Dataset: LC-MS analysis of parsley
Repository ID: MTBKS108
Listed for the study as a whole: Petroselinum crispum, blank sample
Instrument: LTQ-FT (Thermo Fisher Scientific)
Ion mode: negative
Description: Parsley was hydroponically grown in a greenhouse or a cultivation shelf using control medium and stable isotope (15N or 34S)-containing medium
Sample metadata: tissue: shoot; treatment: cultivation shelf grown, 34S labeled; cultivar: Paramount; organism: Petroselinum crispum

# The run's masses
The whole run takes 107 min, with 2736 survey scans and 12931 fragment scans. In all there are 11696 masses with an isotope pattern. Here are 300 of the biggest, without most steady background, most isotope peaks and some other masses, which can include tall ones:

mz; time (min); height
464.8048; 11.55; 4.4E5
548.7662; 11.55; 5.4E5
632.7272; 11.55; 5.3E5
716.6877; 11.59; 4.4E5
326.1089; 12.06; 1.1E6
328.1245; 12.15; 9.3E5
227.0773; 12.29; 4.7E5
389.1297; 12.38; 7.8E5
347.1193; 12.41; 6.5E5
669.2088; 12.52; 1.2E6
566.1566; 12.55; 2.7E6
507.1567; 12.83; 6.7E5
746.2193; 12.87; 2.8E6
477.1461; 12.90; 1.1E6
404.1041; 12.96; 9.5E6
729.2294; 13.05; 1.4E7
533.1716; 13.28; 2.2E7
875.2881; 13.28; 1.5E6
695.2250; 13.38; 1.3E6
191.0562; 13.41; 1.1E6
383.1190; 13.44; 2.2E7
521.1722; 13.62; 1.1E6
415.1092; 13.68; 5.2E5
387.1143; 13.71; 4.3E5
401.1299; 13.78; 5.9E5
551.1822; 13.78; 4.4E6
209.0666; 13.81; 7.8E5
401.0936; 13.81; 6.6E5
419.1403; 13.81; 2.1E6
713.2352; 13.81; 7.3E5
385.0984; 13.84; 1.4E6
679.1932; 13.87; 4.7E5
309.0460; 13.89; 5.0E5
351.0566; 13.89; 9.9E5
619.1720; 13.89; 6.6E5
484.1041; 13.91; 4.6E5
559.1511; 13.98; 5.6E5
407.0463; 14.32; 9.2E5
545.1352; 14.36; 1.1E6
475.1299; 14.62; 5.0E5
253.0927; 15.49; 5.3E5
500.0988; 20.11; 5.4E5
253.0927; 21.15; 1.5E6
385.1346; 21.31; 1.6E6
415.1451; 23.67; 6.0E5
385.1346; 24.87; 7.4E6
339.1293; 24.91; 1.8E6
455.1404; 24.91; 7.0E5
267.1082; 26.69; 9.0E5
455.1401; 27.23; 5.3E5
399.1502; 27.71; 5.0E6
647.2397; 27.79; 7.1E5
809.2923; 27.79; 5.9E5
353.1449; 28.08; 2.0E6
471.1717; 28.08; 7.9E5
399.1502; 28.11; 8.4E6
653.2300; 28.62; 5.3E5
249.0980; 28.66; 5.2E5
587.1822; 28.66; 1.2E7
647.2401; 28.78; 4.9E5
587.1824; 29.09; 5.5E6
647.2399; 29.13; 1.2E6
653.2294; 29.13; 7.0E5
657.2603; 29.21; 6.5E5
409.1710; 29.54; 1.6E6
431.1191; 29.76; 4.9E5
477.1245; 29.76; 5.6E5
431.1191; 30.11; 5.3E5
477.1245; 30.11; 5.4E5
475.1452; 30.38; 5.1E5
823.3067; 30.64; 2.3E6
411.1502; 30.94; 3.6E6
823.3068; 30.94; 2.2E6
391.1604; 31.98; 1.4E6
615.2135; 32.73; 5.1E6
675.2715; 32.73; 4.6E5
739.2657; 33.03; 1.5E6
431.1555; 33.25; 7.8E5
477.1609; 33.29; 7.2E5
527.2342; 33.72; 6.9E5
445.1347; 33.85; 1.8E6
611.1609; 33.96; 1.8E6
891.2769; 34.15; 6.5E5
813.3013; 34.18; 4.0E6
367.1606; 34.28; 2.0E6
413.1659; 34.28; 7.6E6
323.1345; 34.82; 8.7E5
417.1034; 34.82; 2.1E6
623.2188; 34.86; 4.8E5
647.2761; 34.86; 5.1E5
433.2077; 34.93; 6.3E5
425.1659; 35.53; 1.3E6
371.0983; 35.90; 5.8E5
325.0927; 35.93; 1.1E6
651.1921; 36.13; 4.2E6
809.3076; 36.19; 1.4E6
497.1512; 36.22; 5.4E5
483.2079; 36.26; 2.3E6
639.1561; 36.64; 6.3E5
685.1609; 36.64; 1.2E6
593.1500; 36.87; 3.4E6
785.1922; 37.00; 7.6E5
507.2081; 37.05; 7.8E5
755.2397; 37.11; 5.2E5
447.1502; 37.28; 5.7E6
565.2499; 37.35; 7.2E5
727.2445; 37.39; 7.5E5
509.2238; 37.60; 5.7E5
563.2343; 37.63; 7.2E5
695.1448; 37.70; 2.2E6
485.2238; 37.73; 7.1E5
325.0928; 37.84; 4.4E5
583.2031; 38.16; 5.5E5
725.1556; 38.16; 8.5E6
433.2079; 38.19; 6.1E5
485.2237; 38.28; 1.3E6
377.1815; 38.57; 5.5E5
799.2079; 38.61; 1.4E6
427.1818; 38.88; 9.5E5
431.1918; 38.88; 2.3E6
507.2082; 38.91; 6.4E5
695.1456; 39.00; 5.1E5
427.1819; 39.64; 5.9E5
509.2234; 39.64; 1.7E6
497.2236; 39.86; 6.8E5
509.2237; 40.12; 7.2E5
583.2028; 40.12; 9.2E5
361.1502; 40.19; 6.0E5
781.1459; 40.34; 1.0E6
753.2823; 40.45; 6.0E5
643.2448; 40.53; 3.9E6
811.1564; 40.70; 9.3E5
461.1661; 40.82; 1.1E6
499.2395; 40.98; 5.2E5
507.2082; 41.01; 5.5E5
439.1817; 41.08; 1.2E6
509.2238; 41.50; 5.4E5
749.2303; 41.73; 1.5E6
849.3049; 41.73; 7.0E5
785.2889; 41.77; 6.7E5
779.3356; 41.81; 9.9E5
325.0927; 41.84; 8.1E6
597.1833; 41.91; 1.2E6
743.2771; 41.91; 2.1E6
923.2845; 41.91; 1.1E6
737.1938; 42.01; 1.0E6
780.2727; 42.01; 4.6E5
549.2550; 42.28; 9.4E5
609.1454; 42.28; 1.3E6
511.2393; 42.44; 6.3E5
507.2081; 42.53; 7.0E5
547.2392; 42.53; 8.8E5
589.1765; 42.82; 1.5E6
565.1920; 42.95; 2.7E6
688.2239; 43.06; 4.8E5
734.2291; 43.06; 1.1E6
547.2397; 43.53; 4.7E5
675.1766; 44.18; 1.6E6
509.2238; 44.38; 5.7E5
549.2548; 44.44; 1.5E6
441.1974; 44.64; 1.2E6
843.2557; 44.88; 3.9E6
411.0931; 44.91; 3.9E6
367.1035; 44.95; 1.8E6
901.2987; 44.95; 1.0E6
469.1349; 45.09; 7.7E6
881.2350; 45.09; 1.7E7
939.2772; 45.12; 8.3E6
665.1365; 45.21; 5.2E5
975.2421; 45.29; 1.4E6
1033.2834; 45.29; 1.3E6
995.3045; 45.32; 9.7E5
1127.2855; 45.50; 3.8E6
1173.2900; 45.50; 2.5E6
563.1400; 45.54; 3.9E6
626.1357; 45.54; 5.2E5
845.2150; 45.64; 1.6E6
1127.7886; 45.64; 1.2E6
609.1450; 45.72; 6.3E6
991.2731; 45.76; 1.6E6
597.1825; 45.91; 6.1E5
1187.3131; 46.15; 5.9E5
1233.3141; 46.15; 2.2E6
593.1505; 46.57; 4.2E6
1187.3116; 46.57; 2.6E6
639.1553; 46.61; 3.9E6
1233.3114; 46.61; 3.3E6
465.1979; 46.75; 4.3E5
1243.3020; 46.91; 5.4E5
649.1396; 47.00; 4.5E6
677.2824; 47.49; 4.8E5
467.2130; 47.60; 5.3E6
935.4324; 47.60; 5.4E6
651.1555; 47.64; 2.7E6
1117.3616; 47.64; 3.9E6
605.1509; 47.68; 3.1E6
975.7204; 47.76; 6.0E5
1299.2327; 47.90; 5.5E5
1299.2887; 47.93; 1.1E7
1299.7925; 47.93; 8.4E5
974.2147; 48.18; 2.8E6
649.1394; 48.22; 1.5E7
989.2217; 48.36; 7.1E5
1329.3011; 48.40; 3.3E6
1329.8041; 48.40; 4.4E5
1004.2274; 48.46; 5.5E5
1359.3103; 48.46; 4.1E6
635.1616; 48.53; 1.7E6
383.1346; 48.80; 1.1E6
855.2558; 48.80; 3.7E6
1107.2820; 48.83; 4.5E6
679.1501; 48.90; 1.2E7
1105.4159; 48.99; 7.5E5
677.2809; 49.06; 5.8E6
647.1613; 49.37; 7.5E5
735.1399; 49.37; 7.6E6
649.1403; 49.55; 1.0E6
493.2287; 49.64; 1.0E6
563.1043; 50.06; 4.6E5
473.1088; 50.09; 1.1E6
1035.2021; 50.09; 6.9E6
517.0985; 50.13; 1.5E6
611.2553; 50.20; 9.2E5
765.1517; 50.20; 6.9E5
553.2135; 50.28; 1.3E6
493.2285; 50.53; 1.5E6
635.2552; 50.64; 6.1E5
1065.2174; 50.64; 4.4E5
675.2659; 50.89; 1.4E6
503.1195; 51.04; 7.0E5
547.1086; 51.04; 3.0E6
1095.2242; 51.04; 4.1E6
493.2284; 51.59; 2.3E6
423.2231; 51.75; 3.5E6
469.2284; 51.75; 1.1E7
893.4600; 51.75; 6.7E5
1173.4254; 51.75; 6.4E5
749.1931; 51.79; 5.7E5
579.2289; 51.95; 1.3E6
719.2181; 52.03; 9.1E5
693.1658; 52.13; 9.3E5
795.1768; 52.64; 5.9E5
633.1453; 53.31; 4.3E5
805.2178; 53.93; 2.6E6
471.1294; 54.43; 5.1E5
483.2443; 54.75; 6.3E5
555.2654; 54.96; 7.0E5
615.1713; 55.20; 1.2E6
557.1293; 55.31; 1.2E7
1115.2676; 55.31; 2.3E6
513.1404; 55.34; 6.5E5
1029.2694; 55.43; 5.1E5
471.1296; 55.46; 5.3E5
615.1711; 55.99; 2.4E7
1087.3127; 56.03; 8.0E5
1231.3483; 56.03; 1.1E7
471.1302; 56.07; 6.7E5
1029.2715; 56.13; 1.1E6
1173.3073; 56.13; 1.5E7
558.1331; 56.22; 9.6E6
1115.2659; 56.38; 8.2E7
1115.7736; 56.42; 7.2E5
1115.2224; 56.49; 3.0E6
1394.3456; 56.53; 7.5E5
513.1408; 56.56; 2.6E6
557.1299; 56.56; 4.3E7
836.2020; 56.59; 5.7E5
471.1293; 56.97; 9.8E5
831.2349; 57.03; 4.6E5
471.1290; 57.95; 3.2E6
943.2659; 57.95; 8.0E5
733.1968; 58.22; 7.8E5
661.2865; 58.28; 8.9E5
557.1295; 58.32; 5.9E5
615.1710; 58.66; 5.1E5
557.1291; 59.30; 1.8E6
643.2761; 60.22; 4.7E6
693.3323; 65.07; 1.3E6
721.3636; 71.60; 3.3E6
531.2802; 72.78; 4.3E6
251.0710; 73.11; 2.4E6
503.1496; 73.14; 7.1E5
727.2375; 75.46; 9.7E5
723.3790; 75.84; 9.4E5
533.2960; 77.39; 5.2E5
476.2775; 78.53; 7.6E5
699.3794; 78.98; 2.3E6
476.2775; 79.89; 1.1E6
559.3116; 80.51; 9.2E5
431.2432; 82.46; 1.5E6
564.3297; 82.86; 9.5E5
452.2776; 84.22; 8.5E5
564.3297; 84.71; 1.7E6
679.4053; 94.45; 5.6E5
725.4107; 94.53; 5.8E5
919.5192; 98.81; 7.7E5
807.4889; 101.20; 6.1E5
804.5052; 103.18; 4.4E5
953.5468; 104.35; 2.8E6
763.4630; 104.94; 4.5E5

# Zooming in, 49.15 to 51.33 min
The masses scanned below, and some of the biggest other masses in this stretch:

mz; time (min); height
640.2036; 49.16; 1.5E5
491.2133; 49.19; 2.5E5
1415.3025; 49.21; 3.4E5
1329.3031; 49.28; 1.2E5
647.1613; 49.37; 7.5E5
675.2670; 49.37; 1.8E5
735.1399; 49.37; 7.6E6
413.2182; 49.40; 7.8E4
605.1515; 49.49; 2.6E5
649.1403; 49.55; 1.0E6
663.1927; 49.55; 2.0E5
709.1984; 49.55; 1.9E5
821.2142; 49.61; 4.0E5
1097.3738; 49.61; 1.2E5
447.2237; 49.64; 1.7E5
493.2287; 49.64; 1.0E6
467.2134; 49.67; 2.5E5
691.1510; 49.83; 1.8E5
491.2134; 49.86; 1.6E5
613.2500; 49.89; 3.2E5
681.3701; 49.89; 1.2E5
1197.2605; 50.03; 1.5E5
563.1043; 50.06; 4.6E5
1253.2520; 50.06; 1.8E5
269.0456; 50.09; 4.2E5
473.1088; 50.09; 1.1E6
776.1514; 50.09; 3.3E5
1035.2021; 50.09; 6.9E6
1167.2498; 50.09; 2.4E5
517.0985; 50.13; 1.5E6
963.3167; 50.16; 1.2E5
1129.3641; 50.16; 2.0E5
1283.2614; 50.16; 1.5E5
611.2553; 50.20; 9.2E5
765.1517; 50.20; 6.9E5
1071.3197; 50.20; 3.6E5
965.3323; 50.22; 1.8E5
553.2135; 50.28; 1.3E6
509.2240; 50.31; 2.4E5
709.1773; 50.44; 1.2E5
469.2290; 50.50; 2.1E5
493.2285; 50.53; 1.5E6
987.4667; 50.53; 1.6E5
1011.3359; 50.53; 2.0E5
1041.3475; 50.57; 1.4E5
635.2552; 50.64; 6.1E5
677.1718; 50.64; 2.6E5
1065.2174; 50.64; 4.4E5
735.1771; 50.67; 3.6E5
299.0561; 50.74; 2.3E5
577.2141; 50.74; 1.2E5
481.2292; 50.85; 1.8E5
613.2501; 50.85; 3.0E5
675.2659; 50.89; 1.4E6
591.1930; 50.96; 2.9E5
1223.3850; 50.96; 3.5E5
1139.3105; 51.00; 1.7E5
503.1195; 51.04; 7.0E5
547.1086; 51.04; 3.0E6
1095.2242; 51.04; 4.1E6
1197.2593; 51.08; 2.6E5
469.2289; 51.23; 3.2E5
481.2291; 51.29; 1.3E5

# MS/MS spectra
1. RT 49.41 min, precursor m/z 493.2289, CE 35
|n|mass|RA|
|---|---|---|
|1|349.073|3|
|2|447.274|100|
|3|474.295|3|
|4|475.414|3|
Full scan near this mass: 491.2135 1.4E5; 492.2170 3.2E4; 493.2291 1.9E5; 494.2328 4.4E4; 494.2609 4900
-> Tentative composition C22H37O12-. Another ion of the same compound would help confirm this. Much of the strong signal is not assigned to this ion.

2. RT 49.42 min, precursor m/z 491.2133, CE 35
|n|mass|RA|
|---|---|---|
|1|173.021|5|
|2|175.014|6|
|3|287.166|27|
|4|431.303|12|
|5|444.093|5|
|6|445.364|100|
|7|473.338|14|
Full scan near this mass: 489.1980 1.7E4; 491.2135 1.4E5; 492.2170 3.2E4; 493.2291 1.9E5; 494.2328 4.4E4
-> Tentative composition C22H35O12-. A better scan would help confirm this. Much of the strong signal is not assigned to this ion.

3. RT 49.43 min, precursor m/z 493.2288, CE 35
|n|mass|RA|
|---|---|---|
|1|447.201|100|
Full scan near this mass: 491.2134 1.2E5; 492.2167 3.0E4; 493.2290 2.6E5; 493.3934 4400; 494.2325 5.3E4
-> Tentative composition C22H37O12-. Another ion of the same compound would help confirm this. Much of the strong signal is not assigned to this ion.

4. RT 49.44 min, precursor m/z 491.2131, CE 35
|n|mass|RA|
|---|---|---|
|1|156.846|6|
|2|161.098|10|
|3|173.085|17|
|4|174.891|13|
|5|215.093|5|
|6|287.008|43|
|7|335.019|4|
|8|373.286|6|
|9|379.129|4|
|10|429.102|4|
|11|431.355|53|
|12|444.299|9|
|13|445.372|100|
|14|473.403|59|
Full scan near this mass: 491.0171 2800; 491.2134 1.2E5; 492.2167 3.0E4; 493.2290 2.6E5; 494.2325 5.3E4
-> Tentative composition C22H35O12-. Much of the strong signal is not assigned to this ion.

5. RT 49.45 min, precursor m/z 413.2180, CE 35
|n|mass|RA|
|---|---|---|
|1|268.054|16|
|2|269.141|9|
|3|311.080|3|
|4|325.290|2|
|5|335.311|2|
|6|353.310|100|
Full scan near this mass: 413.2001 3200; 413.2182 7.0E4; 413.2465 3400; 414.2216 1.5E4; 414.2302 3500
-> Tentative composition C21H33O8-. A better scan would help confirm this. Much of the strong signal is not assigned to this ion.

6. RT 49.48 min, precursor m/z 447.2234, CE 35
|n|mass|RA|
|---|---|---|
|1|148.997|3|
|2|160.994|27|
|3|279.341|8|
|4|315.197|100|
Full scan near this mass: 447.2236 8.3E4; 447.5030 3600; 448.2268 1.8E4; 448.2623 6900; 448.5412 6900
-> Tentative composition C21H35O10-.
Fragment ions:
m/z 315.197 C20H27O3-

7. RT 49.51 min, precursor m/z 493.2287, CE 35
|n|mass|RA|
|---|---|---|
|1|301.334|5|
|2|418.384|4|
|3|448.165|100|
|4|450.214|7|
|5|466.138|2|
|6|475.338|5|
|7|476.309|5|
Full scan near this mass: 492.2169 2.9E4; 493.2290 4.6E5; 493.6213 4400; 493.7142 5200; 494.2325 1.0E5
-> Tentative composition C22H37O12-. Another ion of the same compound would help confirm this. Much of the strong signal is not assigned to this ion.

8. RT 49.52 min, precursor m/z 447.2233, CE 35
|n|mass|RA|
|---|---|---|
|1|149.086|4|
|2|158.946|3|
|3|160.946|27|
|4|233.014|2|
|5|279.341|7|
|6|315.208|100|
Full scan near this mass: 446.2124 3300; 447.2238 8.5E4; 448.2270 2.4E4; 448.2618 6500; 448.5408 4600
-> Tentative composition C21H35O10-. A better scan would help confirm this. Much of the strong signal is not assigned to this ion.

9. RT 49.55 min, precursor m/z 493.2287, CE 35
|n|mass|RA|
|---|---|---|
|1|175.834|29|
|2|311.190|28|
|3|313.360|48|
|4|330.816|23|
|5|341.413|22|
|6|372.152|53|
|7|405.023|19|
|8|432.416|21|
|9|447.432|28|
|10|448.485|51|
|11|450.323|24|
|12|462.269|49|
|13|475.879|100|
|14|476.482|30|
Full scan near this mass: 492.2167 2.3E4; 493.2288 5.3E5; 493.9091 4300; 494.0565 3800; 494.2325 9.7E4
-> Tentative composition C22H37O12-. Another ion of the same compound would help confirm this. Much of the strong signal is not assigned to this ion.

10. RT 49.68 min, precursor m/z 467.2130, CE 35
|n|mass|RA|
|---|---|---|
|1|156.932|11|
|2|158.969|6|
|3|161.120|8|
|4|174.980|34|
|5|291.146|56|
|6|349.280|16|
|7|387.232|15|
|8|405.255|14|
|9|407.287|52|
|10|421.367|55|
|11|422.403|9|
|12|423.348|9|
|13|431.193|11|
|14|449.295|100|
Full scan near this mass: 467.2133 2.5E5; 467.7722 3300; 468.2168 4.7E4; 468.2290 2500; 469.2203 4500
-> Tentative composition C20H35O12-. Much of the strong signal is not assigned to this ion.

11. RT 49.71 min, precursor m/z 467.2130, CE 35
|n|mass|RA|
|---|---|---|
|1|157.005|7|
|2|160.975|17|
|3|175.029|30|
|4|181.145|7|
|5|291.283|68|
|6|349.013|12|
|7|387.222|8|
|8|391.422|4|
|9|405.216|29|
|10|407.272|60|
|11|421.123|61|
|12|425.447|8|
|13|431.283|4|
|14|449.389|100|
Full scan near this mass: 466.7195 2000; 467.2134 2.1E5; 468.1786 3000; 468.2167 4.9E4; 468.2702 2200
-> Tentative composition C20H35O12-. Much of the strong signal is not assigned to this ion.

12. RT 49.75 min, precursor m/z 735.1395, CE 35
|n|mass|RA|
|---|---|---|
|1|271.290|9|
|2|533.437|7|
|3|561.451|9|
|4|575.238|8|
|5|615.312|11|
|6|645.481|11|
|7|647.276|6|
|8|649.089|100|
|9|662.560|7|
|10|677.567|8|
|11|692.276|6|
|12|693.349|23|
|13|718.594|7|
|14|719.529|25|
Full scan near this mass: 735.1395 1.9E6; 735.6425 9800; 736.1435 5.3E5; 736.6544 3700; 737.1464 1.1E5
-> Tentative formulas, best first: C25H36O23P-, score 0.10.

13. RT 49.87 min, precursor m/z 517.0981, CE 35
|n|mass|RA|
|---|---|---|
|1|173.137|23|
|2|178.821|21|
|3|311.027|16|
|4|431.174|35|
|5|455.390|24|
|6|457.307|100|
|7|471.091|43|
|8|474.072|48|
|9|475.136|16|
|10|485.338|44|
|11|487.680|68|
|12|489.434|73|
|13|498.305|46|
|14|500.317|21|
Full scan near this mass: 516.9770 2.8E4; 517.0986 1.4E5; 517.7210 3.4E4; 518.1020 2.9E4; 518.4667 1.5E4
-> Tentative composition C24H21O13-. A better scan would help confirm this. Much of the strong signal is not assigned to this ion.

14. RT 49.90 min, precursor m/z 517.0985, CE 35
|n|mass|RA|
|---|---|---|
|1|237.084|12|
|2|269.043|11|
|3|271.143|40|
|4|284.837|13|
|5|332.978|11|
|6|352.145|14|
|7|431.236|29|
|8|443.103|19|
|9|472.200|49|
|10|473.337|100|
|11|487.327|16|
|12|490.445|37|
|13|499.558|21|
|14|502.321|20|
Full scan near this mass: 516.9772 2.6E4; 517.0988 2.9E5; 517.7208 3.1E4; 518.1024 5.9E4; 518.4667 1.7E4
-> Tentative composition C24H21O13-. A better scan would help confirm this. Much of the strong signal is not assigned to this ion.

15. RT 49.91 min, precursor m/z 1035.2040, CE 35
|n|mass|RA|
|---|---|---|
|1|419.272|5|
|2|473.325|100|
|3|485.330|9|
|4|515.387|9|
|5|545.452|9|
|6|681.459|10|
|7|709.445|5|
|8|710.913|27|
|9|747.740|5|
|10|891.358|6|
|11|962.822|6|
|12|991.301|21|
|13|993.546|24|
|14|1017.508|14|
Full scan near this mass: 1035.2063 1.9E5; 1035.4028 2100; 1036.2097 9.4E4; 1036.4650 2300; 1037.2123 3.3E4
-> Tentative composition C48H43O26-. A better scan would help confirm this.

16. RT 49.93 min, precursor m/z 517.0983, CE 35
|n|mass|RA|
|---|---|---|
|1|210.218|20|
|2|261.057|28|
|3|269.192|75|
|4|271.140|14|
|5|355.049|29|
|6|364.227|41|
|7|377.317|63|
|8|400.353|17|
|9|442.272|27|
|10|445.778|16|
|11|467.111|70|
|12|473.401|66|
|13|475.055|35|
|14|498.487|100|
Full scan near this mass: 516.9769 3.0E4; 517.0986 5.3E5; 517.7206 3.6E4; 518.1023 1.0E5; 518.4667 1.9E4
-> Tentative composition C24H21O13-. A better scan would help confirm this. Much of the strong signal is not assigned to this ion.

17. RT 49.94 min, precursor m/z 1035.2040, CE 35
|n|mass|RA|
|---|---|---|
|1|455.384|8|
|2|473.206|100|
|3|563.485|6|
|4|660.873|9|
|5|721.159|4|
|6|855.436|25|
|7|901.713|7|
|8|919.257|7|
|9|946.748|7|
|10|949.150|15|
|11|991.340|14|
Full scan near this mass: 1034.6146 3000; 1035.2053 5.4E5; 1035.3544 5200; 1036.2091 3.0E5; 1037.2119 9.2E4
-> Tentative composition C48H43O26-. A better scan would help confirm this.

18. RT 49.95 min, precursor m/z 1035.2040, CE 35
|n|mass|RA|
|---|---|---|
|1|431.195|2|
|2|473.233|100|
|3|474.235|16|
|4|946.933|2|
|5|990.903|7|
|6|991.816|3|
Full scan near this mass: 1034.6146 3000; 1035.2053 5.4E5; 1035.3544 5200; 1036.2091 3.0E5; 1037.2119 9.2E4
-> Tentative composition C48H43O26-.
Fragment ions:
m/z 473.233 C30H33O5-

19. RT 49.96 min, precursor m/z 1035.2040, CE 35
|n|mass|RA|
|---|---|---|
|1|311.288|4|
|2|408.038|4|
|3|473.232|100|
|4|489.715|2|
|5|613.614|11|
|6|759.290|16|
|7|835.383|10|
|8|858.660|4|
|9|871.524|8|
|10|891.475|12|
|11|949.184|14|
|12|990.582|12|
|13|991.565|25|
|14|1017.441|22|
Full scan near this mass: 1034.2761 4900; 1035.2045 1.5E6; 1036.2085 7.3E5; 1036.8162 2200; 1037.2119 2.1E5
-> Tentative composition C48H43O26-.

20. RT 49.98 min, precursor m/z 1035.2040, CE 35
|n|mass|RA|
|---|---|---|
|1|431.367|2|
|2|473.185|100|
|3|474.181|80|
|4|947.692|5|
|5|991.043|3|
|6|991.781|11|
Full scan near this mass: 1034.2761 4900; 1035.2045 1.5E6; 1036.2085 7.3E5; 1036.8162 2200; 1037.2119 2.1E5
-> Tentative composition C48H43O26-. A better scan would help confirm this.

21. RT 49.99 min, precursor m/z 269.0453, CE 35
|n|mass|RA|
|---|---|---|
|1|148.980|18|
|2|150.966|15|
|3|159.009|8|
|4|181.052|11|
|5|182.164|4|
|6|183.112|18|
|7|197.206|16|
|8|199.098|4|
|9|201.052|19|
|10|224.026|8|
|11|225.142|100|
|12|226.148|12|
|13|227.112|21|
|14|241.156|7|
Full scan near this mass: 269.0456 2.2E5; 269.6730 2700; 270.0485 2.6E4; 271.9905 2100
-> Tentative composition C15H9O5-. A better scan would help confirm this. Much of the strong signal is not assigned to this ion.

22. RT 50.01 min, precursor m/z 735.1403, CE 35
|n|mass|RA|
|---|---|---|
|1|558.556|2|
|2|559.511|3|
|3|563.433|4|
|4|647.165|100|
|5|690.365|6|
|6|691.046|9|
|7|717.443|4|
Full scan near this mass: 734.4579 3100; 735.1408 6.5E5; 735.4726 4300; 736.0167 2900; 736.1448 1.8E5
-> Tentative formulas, best first: C32H31O20-, score 0.42.

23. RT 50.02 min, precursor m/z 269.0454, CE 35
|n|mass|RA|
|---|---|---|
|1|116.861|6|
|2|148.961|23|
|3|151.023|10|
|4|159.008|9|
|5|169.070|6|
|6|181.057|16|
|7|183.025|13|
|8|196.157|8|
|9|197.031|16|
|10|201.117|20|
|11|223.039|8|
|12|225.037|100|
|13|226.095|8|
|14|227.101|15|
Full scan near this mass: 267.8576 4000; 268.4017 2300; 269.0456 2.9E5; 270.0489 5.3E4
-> Tentative composition C15H9O5-. Much of the strong signal is not assigned to this ion.

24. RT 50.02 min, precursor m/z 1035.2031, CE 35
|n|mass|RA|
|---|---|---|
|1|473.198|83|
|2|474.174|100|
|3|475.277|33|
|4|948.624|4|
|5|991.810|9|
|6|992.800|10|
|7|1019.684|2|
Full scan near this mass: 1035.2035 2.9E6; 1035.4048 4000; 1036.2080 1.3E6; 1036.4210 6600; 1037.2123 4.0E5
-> Tentative composition C48H43O26-. A better scan would help confirm this.

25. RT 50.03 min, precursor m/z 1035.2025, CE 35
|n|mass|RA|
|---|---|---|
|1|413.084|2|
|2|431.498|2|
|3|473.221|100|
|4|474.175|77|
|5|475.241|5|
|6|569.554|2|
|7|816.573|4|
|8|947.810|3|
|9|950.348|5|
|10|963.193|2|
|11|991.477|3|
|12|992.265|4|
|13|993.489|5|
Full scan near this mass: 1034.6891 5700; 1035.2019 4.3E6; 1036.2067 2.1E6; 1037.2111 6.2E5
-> Tentative composition C48H43O26-. A better scan would help confirm this.

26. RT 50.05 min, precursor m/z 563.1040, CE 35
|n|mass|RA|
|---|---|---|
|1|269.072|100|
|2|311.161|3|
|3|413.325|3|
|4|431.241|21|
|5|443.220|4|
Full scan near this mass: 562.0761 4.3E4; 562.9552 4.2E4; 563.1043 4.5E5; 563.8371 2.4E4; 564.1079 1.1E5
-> Tentative composition C25H23O15-. A better scan would help confirm this. Much of the strong signal is not assigned to this ion.

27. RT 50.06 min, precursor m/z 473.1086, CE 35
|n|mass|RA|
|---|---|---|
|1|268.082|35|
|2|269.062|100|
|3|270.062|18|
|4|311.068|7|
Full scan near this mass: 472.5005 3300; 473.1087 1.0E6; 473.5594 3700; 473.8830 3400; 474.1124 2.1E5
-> Tentative formulas, best first: C15H27N2O11P2-, score 0.19.

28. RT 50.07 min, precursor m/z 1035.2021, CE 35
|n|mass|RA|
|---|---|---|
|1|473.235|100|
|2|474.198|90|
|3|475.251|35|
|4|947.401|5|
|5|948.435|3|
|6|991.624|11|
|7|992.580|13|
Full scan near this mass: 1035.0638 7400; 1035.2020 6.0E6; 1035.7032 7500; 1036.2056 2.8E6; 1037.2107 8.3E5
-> Tentative composition C48H43O26-. A better scan would help confirm this.
Fragment ions:
m/z 474.198 C36H26O-•
m/z 473.235 C30H33O5-

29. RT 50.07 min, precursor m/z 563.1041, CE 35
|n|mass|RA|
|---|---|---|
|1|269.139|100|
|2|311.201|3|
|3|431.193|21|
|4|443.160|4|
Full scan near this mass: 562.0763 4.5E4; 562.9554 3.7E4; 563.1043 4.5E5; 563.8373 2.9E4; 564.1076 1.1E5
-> Tentative composition C25H23O15-. A better scan would help confirm this.

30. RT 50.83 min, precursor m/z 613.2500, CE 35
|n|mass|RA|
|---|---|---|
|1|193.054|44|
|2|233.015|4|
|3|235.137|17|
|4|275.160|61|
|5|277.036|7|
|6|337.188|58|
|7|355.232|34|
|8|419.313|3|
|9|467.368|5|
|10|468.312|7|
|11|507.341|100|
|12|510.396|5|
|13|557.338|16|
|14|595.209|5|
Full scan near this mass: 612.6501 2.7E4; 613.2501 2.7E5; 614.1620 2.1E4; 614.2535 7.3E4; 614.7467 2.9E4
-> Tentative composition C29H41O14-. Much of the strong signal is not assigned to this ion.

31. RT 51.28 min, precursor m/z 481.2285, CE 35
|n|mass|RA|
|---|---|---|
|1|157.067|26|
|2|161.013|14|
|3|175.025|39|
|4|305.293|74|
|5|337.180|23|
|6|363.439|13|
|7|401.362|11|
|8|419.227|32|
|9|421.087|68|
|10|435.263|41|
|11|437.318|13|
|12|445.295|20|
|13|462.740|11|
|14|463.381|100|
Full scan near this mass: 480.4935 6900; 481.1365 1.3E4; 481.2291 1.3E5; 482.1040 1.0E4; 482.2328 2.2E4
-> Tentative composition C21H37O12-. Much of the strong signal is not assigned to this ion.

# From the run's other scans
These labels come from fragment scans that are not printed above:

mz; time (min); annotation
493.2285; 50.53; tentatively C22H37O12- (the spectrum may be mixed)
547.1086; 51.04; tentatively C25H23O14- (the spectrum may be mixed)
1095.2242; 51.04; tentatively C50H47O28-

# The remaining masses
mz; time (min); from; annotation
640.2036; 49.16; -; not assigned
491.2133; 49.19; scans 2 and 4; tentatively C22H35O12- (the spectrum may be mixed)
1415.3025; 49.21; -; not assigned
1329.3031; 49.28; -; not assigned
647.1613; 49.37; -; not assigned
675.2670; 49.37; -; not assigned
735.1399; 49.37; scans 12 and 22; not assigned
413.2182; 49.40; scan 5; tentatively C21H33O8- (the spectrum may be mixed)
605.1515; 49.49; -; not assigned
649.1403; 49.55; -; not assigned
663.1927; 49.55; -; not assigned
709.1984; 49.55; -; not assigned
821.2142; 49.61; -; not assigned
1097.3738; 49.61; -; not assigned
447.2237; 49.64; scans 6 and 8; tentatively C21H35O10-
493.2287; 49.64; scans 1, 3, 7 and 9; tentatively C22H37O12- (the spectrum may be mixed)
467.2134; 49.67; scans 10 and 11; tentatively C20H35O12- (the spectrum may be mixed)
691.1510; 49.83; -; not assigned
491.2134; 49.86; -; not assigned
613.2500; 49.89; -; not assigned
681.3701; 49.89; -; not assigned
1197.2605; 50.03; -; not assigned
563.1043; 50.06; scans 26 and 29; tentatively C25H23O15- (the spectrum may be mixed)
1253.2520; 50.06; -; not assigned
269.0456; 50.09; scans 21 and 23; tentatively C15H9O5- (the spectrum may be mixed)
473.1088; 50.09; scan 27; not assigned
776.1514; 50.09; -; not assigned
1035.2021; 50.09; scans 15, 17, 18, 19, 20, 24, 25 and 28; tentatively C48H43O26-
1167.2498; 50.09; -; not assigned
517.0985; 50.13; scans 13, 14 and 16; tentatively C24H21O13- (the spectrum may be mixed)
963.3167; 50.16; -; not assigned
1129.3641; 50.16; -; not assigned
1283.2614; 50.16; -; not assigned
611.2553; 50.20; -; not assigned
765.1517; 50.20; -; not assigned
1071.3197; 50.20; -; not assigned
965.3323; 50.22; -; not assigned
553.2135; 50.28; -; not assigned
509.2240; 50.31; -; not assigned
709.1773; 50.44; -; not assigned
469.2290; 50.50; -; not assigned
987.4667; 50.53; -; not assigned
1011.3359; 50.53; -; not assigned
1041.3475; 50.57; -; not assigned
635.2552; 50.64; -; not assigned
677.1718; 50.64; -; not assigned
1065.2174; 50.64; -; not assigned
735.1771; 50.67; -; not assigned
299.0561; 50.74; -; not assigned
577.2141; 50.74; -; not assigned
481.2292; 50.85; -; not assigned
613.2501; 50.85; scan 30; tentatively C29H41O14- (the spectrum may be mixed)
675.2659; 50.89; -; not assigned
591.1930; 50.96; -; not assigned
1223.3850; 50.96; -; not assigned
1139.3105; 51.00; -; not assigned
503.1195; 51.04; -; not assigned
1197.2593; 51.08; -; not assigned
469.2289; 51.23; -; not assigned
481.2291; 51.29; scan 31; tentatively C21H37O12- (the spectrum may be mixed)